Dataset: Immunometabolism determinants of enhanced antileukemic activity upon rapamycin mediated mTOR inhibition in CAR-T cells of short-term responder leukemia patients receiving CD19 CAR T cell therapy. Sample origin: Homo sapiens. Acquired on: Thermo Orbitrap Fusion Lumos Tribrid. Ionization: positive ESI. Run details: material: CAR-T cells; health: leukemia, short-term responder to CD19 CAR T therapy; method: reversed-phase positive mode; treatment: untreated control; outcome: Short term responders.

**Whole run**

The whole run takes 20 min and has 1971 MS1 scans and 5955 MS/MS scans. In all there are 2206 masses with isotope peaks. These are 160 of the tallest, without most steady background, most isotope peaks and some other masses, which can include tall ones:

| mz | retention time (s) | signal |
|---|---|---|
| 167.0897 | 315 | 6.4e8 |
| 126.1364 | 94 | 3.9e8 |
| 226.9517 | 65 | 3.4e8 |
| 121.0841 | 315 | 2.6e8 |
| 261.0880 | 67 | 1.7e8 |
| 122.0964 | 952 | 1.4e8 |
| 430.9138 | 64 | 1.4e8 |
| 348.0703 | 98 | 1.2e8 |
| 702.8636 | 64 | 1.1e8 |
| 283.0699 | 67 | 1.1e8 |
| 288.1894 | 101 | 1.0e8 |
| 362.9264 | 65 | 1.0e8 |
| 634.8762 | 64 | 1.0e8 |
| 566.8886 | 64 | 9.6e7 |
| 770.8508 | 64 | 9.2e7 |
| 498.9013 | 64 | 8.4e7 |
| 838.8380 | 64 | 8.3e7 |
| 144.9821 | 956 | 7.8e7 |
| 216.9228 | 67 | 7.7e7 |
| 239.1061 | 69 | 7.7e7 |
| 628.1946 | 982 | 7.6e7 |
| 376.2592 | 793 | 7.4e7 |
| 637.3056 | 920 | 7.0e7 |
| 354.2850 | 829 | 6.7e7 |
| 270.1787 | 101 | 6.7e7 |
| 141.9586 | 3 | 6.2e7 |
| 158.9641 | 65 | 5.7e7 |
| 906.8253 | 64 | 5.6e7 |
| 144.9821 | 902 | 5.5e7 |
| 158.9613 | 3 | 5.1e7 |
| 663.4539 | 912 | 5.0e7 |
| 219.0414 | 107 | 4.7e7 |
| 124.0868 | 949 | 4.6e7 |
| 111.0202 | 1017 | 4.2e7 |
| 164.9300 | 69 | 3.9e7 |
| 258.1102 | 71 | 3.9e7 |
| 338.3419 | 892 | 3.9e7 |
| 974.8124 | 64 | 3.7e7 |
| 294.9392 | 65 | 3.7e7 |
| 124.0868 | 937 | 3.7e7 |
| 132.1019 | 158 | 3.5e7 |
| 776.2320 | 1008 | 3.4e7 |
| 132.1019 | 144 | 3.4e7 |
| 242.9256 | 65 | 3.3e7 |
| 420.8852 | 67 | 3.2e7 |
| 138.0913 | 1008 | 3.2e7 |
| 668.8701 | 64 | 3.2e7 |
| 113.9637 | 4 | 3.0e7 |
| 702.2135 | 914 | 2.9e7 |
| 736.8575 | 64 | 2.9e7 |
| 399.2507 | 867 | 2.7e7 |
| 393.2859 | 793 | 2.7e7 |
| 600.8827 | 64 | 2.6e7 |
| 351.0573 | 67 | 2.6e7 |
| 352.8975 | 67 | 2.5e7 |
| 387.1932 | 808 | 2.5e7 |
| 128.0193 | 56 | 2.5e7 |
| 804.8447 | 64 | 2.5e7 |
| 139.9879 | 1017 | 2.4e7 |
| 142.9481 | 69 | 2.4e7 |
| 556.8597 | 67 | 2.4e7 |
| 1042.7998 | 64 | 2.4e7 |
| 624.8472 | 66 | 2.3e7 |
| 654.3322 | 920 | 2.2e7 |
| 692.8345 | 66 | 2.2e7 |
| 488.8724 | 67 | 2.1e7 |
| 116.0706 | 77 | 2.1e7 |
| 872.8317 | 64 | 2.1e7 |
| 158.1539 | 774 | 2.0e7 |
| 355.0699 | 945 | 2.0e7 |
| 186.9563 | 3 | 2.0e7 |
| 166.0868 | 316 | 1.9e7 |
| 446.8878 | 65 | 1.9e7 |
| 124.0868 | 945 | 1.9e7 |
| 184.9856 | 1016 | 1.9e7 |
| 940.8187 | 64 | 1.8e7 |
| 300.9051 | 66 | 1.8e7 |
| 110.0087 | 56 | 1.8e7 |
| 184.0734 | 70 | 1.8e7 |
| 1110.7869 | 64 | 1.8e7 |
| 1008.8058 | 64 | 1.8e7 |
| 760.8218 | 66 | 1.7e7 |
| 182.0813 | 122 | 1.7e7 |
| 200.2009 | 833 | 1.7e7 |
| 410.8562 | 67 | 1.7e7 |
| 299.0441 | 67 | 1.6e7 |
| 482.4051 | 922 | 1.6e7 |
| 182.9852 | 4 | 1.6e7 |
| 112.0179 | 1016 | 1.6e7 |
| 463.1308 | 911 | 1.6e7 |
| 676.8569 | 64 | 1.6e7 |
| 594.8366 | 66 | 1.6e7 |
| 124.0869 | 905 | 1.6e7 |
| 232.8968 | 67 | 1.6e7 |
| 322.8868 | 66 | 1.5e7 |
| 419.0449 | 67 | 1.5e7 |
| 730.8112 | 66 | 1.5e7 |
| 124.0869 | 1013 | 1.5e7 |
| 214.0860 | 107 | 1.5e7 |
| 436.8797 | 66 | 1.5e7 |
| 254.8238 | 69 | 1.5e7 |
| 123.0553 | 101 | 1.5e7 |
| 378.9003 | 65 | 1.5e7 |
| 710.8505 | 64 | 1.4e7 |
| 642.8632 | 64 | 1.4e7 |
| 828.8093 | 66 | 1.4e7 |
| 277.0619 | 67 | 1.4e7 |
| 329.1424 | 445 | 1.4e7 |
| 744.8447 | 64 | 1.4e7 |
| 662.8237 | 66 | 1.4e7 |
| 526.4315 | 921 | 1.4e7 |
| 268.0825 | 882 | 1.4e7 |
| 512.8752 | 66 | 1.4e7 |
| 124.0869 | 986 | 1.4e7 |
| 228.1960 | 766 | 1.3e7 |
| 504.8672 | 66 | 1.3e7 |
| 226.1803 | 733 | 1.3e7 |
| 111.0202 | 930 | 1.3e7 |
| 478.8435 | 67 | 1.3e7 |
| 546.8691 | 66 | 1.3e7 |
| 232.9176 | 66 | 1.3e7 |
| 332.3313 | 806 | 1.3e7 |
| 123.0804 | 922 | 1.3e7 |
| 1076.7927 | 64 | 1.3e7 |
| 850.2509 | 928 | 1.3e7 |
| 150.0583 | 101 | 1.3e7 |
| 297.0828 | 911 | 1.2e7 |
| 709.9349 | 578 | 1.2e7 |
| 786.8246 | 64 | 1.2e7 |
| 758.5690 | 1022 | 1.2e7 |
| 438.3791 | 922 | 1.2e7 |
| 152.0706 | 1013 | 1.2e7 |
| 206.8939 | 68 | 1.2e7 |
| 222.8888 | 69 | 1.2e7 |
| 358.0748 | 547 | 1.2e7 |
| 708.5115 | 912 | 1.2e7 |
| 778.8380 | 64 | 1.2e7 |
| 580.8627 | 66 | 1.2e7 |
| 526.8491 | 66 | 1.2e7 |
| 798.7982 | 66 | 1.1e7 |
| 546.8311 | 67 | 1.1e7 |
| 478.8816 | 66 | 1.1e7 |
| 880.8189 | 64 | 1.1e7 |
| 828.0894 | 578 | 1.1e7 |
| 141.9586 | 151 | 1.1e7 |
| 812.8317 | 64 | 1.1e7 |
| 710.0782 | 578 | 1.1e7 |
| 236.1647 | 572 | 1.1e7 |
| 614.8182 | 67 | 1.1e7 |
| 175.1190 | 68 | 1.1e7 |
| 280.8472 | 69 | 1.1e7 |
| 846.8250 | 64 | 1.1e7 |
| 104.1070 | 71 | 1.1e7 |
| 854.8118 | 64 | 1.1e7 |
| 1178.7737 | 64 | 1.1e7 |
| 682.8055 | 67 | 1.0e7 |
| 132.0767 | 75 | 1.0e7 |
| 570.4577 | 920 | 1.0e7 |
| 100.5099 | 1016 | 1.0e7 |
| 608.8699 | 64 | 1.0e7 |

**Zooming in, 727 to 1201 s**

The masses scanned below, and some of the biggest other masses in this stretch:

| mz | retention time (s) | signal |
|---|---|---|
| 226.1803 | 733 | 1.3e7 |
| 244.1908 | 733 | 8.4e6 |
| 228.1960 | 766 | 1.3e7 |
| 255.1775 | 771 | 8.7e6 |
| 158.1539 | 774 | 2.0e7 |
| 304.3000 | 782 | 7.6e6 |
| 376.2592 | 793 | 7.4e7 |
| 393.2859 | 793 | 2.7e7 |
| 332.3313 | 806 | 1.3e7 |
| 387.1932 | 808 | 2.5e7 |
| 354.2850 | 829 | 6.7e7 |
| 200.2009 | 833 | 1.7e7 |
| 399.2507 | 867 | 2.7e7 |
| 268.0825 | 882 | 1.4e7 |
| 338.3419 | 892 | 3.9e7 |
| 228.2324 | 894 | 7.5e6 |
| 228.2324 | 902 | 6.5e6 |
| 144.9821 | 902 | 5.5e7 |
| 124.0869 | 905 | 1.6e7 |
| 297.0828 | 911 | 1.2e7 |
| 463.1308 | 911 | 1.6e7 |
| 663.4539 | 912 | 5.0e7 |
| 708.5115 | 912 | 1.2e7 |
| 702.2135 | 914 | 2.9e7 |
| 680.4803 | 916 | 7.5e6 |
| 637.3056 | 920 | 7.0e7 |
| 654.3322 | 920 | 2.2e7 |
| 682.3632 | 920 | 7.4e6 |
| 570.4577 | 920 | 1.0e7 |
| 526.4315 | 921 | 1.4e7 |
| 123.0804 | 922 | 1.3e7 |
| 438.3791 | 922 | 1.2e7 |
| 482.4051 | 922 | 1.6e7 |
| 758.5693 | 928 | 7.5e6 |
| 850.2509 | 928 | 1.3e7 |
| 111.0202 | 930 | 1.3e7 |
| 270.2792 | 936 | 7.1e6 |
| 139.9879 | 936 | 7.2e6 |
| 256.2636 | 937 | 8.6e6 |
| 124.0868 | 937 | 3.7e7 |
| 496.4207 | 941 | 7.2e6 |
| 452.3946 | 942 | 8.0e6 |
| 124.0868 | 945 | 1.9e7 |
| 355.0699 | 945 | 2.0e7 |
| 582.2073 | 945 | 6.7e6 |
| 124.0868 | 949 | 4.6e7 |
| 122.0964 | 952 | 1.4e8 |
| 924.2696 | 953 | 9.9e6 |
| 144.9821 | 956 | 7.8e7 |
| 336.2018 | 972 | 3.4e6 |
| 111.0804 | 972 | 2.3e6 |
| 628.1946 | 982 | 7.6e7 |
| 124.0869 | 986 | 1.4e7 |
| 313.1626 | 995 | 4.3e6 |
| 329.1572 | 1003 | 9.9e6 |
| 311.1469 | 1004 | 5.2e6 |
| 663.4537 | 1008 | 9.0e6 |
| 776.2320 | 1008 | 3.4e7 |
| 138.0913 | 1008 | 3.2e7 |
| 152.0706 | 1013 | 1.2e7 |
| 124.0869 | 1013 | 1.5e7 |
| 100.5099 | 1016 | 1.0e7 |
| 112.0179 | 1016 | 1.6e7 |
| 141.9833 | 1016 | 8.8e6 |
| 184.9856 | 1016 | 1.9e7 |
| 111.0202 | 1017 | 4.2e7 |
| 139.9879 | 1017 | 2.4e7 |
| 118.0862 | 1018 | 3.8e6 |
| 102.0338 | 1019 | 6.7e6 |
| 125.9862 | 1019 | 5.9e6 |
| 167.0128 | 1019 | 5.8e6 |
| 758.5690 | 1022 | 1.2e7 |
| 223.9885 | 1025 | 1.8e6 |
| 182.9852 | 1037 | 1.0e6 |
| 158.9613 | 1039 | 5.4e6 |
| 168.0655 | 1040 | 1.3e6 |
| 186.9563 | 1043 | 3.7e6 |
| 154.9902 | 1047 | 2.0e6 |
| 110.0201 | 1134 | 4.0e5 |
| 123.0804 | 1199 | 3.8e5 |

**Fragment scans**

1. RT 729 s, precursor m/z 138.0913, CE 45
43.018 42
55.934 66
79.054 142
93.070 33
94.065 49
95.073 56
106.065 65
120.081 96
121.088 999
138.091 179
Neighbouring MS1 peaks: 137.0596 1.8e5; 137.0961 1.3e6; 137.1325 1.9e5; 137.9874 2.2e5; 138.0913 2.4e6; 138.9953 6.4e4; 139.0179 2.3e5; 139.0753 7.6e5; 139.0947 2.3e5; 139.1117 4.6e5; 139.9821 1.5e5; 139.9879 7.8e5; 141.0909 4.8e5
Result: Composition C8H12NO+; not identified further.
Peak assignments: 138.091: C8H12NO+ (precursor); 121.088: C8H11N+•; 120.081: C8H10N+ (H2O lost); 106.065: C7H8N+ (CH4O lost); 94.065: C6H8N+ (C2H4O lost); 79.054: C6H7+ (C2H5NO lost); 43.018: C2H3O+ (C6H9N lost)
Chance of each structure: 0.17 2,4,6-Trimethylpyridine 1-oxide, Cc1cc(C)[n+]([O-])c(C)c1 as [M+H]+; 0.06 1-hydroxy-2,3,6-trimethylpyridin-1-ium, Cc1ccc(C)[n+](O)c1C as [M]+; 0.77 other

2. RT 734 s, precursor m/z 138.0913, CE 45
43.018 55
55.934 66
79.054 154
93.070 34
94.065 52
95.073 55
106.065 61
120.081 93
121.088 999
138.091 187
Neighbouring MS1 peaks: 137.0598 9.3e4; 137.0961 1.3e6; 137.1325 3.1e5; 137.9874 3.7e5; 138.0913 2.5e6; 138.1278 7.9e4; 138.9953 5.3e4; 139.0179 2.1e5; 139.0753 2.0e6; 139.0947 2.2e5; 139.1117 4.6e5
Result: Composition C8H12NO+; not identified further.
Peak assignments: 138.091: C8H12NO+ (precursor); 121.088: C8H11N+•; 120.081: C8H10N+ (H2O lost); 106.065: C7H8N+ (CH4O lost); 94.065: C6H8N+ (C2H4O lost); 79.054: C6H7+ (C2H5NO lost); 43.018: C2H3O+ (C6H9N lost)
Chance of each structure: 0.17 2,4,6-Trimethylpyridine 1-oxide, Cc1cc(C)[n+]([O-])c(C)c1 as [M+H]+; 0.06 1-hydroxy-2,3,6-trimethylpyridin-1-ium, Cc1ccc(C)[n+](O)c1C as [M]+; 0.77 other

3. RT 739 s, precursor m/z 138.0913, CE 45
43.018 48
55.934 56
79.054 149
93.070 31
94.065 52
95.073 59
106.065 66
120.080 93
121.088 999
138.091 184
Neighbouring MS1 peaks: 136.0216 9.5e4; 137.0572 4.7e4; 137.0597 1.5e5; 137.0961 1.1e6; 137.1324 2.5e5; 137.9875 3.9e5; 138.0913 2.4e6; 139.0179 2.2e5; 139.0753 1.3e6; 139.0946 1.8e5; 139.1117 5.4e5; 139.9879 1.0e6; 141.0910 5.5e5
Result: Composition C8H12NO+; not identified further.
Peak assignments: 138.091: C8H12NO+ (precursor); 121.088: C8H11N+•; 120.080: C8H10N+ (H2O lost); 106.065: C7H8N+ (CH4O lost); 94.065: C6H8N+ (C2H4O lost); 79.054: C6H7+ (C2H5NO lost); 43.018: C2H3O+ (C6H9N lost)
Chance of each structure: 0.17 2,4,6-Trimethylpyridine 1-oxide, Cc1cc(C)[n+]([O-])c(C)c1 as [M+H]+; 0.06 1-hydroxy-2,3,6-trimethylpyridin-1-ium, Cc1ccc(C)[n+](O)c1C as [M]+; 0.77 other

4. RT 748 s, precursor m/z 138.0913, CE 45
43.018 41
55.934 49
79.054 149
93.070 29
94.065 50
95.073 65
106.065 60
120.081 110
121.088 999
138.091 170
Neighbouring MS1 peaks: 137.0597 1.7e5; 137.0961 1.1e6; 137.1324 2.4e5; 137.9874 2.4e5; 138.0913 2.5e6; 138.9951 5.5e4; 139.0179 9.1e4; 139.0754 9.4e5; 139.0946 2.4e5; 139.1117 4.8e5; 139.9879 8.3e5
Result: Composition C8H12NO+; not identified further.
Peak assignments: 138.091: C8H12NO+ (precursor); 121.088: C8H11N+•; 120.081: C8H10N+ (H2O lost); 106.065: C7H8N+ (CH4O lost); 94.065: C6H8N+ (C2H4O lost); 79.054: C6H7+ (C2H5NO lost); 43.018: C2H3O+ (C6H9N lost)
Chance of each structure: 0.17 2,4,6-Trimethylpyridine 1-oxide, Cc1cc(C)[n+]([O-])c(C)c1 as [M+H]+; 0.06 1-hydroxy-2,3,6-trimethylpyridin-1-ium, Cc1ccc(C)[n+](O)c1C as [M]+; 0.77 other

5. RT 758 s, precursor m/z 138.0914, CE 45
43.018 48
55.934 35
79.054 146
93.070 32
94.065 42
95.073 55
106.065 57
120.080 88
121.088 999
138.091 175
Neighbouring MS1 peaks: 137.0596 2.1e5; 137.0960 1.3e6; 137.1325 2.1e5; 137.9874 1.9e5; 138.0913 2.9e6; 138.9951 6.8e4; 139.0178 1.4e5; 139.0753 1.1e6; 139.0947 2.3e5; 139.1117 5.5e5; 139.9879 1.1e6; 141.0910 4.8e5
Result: Composition C8H12NO+; not identified further.
Peak assignments: 138.091: C8H12NO+ (precursor); 121.088: C8H11N+•; 120.080: C8H10N+ (H2O lost); 106.065: C7H8N+ (CH4O lost); 94.065: C6H8N+ (C2H4O lost); 79.054: C6H7+ (C2H5NO lost); 43.018: C2H3O+ (C6H9N lost)
Chance of each structure: 0.17 2,4,6-Trimethylpyridine 1-oxide, Cc1cc(C)[n+]([O-])c(C)c1 as [M+H]+; 0.06 1-hydroxy-2,3,6-trimethylpyridin-1-ium, Cc1ccc(C)[n+](O)c1C as [M]+; 0.77 other

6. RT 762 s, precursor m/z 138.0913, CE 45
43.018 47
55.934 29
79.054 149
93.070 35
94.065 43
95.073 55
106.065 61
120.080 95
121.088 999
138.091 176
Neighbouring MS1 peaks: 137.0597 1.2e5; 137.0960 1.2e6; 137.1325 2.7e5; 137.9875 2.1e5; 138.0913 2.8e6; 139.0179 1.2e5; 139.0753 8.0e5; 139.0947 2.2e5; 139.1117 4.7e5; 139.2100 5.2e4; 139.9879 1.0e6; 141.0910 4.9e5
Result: Composition C8H12NO+; not identified further.
Peak assignments: 138.091: C8H12NO+ (precursor); 121.088: C8H11N+•; 120.080: C8H10N+ (H2O lost); 106.065: C7H8N+ (CH4O lost); 94.065: C6H8N+ (C2H4O lost); 79.054: C6H7+ (C2H5NO lost); 43.018: C2H3O+ (C6H9N lost)
Chance of each structure: 0.17 2,4,6-Trimethylpyridine 1-oxide, Cc1cc(C)[n+]([O-])c(C)c1 as [M+H]+; 0.06 1-hydroxy-2,3,6-trimethylpyridin-1-ium, Cc1ccc(C)[n+](O)c1C as [M]+; 0.77 other

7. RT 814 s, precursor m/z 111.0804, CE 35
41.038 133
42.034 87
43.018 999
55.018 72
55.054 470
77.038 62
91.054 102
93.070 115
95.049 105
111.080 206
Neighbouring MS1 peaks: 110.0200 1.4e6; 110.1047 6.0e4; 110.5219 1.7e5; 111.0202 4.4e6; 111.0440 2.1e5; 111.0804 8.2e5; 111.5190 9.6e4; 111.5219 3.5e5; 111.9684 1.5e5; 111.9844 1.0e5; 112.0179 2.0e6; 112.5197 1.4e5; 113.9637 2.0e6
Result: Likely formula C7H10O ([M+H]+, ion C7H11O+).
Peak assignments: 111.080: C7H11O+ (precursor); 95.049: C6H7O+ (CH4 lost); 93.070: C7H9+ (H2O lost); 77.038: C6H5+; 55.054: C4H7+ (C3H4O lost); 55.018: C3H3O+ (C4H8 lost); 43.018: C2H3O+ (C5H8 lost); 41.038: C3H5+ (C4H6O lost)

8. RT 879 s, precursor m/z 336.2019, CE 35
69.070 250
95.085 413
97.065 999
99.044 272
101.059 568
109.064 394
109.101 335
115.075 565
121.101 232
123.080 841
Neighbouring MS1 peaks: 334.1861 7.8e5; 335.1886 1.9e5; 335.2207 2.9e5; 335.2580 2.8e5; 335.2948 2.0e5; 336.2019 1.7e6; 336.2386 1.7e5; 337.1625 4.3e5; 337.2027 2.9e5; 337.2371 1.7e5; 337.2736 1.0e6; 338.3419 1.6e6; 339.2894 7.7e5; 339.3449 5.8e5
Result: Likely formula C15H26O7 ([M+NH4]+, ion C15H30NO7+).
Peak assignments: 123.080: C8H11O+; 121.101: C9H13+; 115.075: C6H11O2+; 109.101: C8H13+; 109.064: C7H9O+; 101.059: C5H9O2+; 99.044: C5H7O2+; 97.065: C6H9O+; 95.085: C7H11+; 69.070: C5H9+

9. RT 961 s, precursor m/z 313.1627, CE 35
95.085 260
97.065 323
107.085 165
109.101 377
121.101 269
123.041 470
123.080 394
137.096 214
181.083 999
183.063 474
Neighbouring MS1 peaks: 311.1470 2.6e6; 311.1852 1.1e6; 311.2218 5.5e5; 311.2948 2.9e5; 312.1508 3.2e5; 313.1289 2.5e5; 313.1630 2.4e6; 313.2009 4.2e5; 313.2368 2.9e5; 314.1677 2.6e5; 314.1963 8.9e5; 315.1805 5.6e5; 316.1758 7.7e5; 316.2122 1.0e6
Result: Likely formula C14H26O6 ([M+Na]+, ion C14H26NaO6+).
Peak assignments: 183.063: C7H12NaO4+; 181.083: C8H14NaO3+; 137.096: C9H13O+; 123.080: C8H11O+; 123.041: C5H8NaO2+; 121.101: C9H13+; 109.101: C8H13+; 107.085: C8H11+; 97.065: C6H9O+; 95.085: C7H11+

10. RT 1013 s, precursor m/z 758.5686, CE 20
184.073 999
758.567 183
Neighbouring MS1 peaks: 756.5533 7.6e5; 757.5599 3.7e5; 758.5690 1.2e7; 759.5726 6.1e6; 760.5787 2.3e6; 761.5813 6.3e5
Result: Lipid PC 34:2 (C42H80NO8P, [M+H]+); chains and positions are not fixed. This scan alone may not settle the call.
Peak assignments: 758.567: C42H81NO8P+ (precursor); 184.073: C5H15NO4P+

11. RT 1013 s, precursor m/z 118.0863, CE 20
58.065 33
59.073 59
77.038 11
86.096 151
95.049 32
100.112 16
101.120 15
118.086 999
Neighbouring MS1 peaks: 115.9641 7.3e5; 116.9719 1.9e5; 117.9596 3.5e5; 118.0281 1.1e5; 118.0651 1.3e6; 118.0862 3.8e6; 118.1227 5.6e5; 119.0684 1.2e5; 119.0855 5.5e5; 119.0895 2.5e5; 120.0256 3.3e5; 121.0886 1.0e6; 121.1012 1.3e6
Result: Composition C5H12NO2+; not identified further.

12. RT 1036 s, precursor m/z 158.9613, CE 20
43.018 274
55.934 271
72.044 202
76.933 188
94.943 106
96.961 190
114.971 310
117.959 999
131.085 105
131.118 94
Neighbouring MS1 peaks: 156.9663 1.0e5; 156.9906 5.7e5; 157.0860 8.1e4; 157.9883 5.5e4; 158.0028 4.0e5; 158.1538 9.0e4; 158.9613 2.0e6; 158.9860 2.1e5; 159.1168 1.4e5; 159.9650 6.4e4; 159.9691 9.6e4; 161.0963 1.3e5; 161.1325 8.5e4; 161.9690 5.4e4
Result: Likely salt cluster ion.

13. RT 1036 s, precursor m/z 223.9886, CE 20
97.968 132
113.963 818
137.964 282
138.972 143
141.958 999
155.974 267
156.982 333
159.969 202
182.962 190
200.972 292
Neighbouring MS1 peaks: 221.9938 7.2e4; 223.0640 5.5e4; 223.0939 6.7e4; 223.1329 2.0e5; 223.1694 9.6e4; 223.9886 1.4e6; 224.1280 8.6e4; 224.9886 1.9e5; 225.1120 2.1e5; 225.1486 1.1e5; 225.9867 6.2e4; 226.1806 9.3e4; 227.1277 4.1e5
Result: Likely inorganic or metal-containing ion.

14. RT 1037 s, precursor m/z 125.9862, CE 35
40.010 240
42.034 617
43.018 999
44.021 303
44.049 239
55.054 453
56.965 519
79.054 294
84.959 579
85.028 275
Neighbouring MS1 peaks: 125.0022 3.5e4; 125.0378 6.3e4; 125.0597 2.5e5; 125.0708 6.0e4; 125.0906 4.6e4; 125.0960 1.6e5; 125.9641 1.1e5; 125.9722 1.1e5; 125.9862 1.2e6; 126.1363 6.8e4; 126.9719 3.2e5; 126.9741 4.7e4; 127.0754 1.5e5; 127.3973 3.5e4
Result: Likely inorganic or metal-containing ion. This scan alone may not settle the call.

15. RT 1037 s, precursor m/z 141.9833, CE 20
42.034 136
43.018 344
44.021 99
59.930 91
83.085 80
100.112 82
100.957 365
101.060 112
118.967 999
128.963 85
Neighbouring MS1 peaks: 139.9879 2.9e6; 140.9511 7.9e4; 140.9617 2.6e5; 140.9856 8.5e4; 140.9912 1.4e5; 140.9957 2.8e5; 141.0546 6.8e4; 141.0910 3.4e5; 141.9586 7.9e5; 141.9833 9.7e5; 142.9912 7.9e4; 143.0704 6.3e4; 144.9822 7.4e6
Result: Likely inorganic or metal-containing ion. This scan alone may not settle the call.

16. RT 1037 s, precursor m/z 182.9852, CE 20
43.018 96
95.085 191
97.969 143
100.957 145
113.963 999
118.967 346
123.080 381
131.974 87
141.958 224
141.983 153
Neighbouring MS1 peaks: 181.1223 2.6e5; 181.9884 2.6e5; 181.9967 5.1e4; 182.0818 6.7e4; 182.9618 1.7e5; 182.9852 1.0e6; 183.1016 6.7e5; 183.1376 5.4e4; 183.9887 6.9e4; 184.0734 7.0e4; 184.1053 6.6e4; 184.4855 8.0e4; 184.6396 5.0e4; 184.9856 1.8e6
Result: Likely inorganic or metal-containing ion.

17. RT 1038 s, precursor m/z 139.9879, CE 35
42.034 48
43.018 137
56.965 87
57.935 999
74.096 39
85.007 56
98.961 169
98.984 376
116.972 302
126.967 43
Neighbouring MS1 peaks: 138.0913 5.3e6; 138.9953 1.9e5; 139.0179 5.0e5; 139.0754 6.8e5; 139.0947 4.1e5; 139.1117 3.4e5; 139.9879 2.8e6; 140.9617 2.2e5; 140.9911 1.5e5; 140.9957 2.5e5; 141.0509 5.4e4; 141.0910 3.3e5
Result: Likely inorganic or metal-containing ion. This scan alone may not settle the call.

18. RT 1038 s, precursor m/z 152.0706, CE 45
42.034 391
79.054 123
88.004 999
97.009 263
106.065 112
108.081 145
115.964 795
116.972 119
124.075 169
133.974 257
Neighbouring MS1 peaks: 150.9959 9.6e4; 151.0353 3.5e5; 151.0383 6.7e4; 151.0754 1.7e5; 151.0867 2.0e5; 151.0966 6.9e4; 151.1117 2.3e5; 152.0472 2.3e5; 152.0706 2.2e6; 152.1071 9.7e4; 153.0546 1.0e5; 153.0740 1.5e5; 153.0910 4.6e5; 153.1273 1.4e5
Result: Ion formula probably C8H10NO2+. Some main peaks are unassigned, so the spectrum may be mixed.

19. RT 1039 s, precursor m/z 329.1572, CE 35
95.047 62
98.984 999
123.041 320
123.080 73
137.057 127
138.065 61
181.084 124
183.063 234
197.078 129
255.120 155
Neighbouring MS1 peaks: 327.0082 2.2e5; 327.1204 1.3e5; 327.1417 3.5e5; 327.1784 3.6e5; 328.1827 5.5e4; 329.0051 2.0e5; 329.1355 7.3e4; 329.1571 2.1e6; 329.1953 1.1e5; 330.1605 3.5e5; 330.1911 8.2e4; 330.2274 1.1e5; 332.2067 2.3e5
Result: Ion formula probably C14H26NaO7+. This ion alone may not settle the call.
Peak assignments: 255.120: C11H20NaO5+ (C3H6O2 lost); 197.078: C8H14NaO4+; 183.063: C7H12NaO4+; 181.084: C8H14NaO3+; 137.057: C6H10NaO2+; 123.080: C8H11O+; 123.041: C5H8NaO2+; 95.047: C4H8NaO+

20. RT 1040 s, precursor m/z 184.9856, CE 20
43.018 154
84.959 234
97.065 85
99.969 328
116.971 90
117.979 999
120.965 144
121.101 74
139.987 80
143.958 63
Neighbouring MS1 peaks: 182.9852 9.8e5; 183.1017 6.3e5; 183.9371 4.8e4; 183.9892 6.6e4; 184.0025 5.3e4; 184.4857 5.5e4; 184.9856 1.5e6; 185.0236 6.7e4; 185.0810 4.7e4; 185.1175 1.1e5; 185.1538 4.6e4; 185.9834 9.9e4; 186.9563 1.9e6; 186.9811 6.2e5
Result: Likely inorganic or metal-containing ion. This scan alone may not settle the call.

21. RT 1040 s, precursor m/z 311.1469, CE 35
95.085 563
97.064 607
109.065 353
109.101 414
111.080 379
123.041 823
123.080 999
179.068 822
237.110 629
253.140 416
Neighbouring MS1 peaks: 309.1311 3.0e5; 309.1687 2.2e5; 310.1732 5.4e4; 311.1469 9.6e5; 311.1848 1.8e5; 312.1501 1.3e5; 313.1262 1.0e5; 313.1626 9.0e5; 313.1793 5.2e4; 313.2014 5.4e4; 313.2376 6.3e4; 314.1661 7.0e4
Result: Ion formula probably C14H24NaO6+.
Peak assignments: 253.140: C12H22NaO4+ (C2H2O2 lost); 237.110: C11H18NaO4+ (C3H6O2 lost); 179.068: C8H12NaO3+; 123.080: C8H11O+; 123.041: C5H8NaO2+; 111.080: C7H11O+; 109.101: C8H13+; 109.065: C7H9O+; 97.064: C6H9O+; 95.085: C7H11+

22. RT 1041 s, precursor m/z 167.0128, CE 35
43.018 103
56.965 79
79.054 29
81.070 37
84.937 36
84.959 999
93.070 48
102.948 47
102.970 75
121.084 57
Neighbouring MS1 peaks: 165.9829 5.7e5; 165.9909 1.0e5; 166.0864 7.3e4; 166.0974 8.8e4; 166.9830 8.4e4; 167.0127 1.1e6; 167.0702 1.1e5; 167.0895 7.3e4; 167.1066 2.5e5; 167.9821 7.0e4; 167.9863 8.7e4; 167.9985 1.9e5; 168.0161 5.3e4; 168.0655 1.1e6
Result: Reads as calcium adduct ion (CaC5H7N2O2+).

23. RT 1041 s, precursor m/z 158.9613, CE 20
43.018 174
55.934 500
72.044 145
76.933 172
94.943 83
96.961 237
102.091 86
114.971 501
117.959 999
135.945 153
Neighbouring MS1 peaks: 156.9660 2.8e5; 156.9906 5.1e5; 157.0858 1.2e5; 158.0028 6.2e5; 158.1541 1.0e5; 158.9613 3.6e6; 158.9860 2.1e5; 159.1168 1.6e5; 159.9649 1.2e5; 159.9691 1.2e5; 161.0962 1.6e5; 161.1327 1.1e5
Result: Likely salt cluster ion.

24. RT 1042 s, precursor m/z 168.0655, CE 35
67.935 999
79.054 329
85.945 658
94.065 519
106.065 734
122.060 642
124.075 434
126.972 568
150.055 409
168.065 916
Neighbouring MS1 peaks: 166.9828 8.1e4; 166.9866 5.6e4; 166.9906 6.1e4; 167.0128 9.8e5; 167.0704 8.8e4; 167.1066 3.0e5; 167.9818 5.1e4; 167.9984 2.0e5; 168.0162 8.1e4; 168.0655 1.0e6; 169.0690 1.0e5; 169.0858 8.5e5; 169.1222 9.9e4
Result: Composition C8H10NO3+; not identified further.
Peak assignments: 168.065: C8H10NO3+ (precursor); 150.055: C8H8NO2+ (H2O lost); 124.075: C7H10NO+ (CO2 lost); 122.060: C7H8NO+ (CH2O2 lost); 106.065: C7H8N+ (CH2O3 lost); 94.065: C6H8N+ (C2H2O3 lost); 79.054: C6H7+ (C2H3NO3 lost)

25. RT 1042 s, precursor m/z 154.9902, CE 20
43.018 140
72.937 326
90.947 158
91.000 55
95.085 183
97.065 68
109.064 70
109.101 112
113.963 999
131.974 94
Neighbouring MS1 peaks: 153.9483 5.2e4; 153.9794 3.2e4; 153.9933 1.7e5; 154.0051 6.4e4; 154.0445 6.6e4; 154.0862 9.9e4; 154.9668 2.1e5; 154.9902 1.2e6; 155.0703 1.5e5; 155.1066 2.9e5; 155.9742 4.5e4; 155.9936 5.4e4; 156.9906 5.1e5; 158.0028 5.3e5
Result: Fragments with one fitting formula: 43.018 C2H3O+.

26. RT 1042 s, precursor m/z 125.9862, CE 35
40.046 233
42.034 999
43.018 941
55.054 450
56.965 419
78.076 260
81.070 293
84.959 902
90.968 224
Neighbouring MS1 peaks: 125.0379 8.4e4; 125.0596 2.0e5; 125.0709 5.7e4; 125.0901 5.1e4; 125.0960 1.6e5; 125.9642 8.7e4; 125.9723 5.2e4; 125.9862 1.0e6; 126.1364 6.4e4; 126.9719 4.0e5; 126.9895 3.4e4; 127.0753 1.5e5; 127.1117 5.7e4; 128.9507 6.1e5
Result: Likely inorganic or metal-containing ion. This scan alone may not settle the call.

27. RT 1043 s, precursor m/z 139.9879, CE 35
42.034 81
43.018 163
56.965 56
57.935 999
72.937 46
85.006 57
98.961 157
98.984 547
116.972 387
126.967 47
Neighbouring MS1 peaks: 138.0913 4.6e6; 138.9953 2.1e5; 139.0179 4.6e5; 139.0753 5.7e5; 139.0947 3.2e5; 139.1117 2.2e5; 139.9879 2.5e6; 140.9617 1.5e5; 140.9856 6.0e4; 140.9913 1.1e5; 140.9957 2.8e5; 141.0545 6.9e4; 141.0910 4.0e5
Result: Likely inorganic or metal-containing ion. This scan alone may not settle the call.

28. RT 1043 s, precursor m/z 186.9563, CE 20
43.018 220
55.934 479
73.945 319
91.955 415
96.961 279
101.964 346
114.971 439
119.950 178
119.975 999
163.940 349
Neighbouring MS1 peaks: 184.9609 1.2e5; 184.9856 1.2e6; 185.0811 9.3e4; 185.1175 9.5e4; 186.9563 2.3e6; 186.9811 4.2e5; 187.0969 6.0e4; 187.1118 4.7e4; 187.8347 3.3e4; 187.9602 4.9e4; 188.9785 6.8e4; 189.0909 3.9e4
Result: Likely inorganic or metal-containing ion.

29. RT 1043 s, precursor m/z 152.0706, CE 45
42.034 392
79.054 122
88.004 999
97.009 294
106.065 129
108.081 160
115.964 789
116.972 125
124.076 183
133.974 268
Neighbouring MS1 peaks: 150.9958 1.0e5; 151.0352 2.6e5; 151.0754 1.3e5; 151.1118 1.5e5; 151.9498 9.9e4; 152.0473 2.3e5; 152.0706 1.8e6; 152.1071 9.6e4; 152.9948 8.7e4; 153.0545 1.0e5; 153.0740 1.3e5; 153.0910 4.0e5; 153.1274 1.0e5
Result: Ion formula probably C8H10NO2+. Some main peaks are unassigned, so the spectrum may be mixed.

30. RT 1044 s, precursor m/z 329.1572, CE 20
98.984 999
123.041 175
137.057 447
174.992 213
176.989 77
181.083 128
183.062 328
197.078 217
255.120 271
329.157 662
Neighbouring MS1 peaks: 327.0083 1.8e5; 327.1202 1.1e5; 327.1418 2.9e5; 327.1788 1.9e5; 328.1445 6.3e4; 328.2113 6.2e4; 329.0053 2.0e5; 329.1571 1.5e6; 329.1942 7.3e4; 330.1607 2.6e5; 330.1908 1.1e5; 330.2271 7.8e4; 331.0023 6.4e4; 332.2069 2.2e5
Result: Ion formula probably C14H26NaO7+. This ion alone may not settle the call.
Peak assignments: 329.157: C14H26NaO7+ (precursor); 255.120: C11H20NaO5+ (C3H6O2 lost); 197.078: C8H14NaO4+; 183.062: C7H12NaO4+; 181.083: C8H14NaO3+; 137.057: C6H10NaO2+; 123.041: C5H8NaO2+

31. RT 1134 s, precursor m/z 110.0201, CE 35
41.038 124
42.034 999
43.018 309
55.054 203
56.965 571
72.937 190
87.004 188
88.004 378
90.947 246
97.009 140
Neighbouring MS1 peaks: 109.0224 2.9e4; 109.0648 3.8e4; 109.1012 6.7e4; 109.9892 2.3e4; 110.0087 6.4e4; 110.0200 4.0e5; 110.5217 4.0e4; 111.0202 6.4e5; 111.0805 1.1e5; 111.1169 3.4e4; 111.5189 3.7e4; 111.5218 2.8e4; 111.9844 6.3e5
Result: Fragments with one fitting formula: 43.018 C2H3O+, 42.034 C2H4N+, 41.038 C3H5+.

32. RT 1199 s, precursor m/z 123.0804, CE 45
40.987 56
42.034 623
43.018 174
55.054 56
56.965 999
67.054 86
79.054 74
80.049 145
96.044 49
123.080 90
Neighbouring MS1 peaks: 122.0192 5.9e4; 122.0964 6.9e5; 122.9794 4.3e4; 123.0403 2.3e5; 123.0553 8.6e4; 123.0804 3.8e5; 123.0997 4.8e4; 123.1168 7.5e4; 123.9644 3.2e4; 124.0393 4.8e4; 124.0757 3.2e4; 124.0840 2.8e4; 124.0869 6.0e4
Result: Likely formula C8H10O ([M+H]+, ion C8H11O+). Some main peaks are unassigned, so the spectrum may be mixed. The spectrum may be mixed.

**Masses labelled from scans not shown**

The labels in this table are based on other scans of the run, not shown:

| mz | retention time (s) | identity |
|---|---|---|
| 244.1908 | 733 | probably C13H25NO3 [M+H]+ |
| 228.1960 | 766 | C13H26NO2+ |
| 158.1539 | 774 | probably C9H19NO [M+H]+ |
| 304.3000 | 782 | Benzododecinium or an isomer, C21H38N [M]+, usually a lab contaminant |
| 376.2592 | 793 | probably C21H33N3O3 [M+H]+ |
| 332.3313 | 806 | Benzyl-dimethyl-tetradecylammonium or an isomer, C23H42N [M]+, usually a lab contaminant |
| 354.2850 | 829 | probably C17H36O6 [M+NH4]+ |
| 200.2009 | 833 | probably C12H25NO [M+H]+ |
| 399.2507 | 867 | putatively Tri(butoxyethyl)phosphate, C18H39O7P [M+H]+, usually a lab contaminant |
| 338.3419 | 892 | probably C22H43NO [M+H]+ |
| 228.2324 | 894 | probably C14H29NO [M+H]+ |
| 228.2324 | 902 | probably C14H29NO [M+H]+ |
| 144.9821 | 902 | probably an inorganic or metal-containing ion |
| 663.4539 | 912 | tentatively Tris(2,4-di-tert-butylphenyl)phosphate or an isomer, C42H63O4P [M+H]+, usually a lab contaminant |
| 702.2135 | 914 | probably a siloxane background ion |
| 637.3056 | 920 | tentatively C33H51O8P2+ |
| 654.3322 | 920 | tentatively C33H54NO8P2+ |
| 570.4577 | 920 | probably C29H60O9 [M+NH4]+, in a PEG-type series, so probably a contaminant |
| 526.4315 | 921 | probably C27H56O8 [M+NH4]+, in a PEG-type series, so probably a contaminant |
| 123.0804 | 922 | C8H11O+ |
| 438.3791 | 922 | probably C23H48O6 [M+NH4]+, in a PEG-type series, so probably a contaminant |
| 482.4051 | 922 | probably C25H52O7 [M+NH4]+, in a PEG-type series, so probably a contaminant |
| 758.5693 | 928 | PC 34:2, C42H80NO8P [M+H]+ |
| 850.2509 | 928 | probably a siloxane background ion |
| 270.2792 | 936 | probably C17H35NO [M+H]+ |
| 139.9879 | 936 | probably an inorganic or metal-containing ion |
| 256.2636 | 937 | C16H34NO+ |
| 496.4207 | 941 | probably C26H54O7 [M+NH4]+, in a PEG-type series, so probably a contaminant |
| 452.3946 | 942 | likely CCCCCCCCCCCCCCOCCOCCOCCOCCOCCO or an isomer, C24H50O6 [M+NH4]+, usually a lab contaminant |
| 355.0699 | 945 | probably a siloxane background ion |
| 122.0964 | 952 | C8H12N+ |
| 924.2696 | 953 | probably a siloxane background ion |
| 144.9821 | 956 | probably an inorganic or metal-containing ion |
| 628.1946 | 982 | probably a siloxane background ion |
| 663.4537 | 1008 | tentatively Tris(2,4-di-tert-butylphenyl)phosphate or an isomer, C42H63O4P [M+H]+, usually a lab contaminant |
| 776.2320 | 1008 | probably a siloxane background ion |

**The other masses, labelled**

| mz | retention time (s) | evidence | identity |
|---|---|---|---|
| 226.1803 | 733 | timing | probably [M+H-H2O]+ of the molecule that gives 244.1908 (C13H25NO3) |
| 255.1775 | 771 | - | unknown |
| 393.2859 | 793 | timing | probably [M+NH4]+ of the molecule that gives 376.2592 (C21H33N3O3) |
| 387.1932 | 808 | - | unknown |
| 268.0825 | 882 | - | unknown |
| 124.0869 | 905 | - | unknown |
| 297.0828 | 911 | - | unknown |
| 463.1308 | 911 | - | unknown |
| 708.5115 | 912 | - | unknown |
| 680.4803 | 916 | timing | probably [M+NH4]+ of the molecule that gives 663.4539 (tentatively Tris(2,4-di-tert-butylphenyl)phosphate or an isomer), usually a lab contaminant |
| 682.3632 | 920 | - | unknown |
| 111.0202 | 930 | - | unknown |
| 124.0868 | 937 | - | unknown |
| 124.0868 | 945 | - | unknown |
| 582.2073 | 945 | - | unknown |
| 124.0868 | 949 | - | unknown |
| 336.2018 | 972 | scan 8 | probably C15H26O7 [M+NH4]+ |
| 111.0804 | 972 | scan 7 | probably C7H10O [M+H]+ |
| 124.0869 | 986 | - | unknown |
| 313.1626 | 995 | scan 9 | probably C14H26O6 [M+Na]+, in a PEG-type series, so probably a contaminant |
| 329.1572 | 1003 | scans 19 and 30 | tentatively C14H26NaO7+ |
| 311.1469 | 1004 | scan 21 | tentatively C14H24NaO6+ |
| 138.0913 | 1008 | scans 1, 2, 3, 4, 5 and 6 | C8H12NO+ |
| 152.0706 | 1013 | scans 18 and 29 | tentatively C8H10NO2+ (the spectrum may be mixed) |
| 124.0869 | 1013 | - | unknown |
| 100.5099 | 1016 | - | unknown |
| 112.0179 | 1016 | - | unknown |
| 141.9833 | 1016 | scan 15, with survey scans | probably an isotope peak of 139.9879 |
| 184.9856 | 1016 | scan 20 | probably an inorganic or metal-containing ion |
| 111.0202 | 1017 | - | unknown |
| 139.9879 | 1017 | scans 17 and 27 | probably an inorganic or metal-containing ion |
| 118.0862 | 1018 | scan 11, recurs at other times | probably C5H12NO2+ (perhaps background, or a peak's tail) |
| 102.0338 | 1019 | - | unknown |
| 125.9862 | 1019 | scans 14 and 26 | probably an inorganic or metal-containing ion |
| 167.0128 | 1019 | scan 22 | probably a calcium adduct ion |
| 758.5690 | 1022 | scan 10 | likely PC 34:2, C42H80NO8P [M+H]+ |
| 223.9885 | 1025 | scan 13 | probably an inorganic or metal-containing ion |
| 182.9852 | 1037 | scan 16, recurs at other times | probably an inorganic or metal-containing ion (perhaps background, or a peak's tail) |
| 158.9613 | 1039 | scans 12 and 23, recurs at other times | probably a salt cluster ion (perhaps background, or a peak's tail) |
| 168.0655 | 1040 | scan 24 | C8H10NO3+ |
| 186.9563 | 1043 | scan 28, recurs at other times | probably an inorganic or metal-containing ion (perhaps background, or a peak's tail) |
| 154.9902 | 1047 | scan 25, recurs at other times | unknown (perhaps background, or a peak's tail) |
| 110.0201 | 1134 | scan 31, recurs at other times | unknown (perhaps background, or a peak's tail) |
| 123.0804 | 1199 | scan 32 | probably C8H10O [M+H]+ (the spectrum may be mixed) |

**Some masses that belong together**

- At 733 s, 2 masses probably come from one molecule, C13H25NO3: 244.1908 [M+H]+ and 226.1803 [M+H-H2O]+.
- At 793 s, 2 masses probably come from one molecule, C21H33N3O3: 376.2592 [M+H]+ and 393.2859 [M+NH4]+.
- At 912 s, 2 masses probably come from one molecule, tentatively Tris(2,4-di-tert-butylphenyl)phosphate or an isomer (C42H63O4P), usually a lab contaminant: 663.4539 [M+H]+ and 680.4803 [M+NH4]+.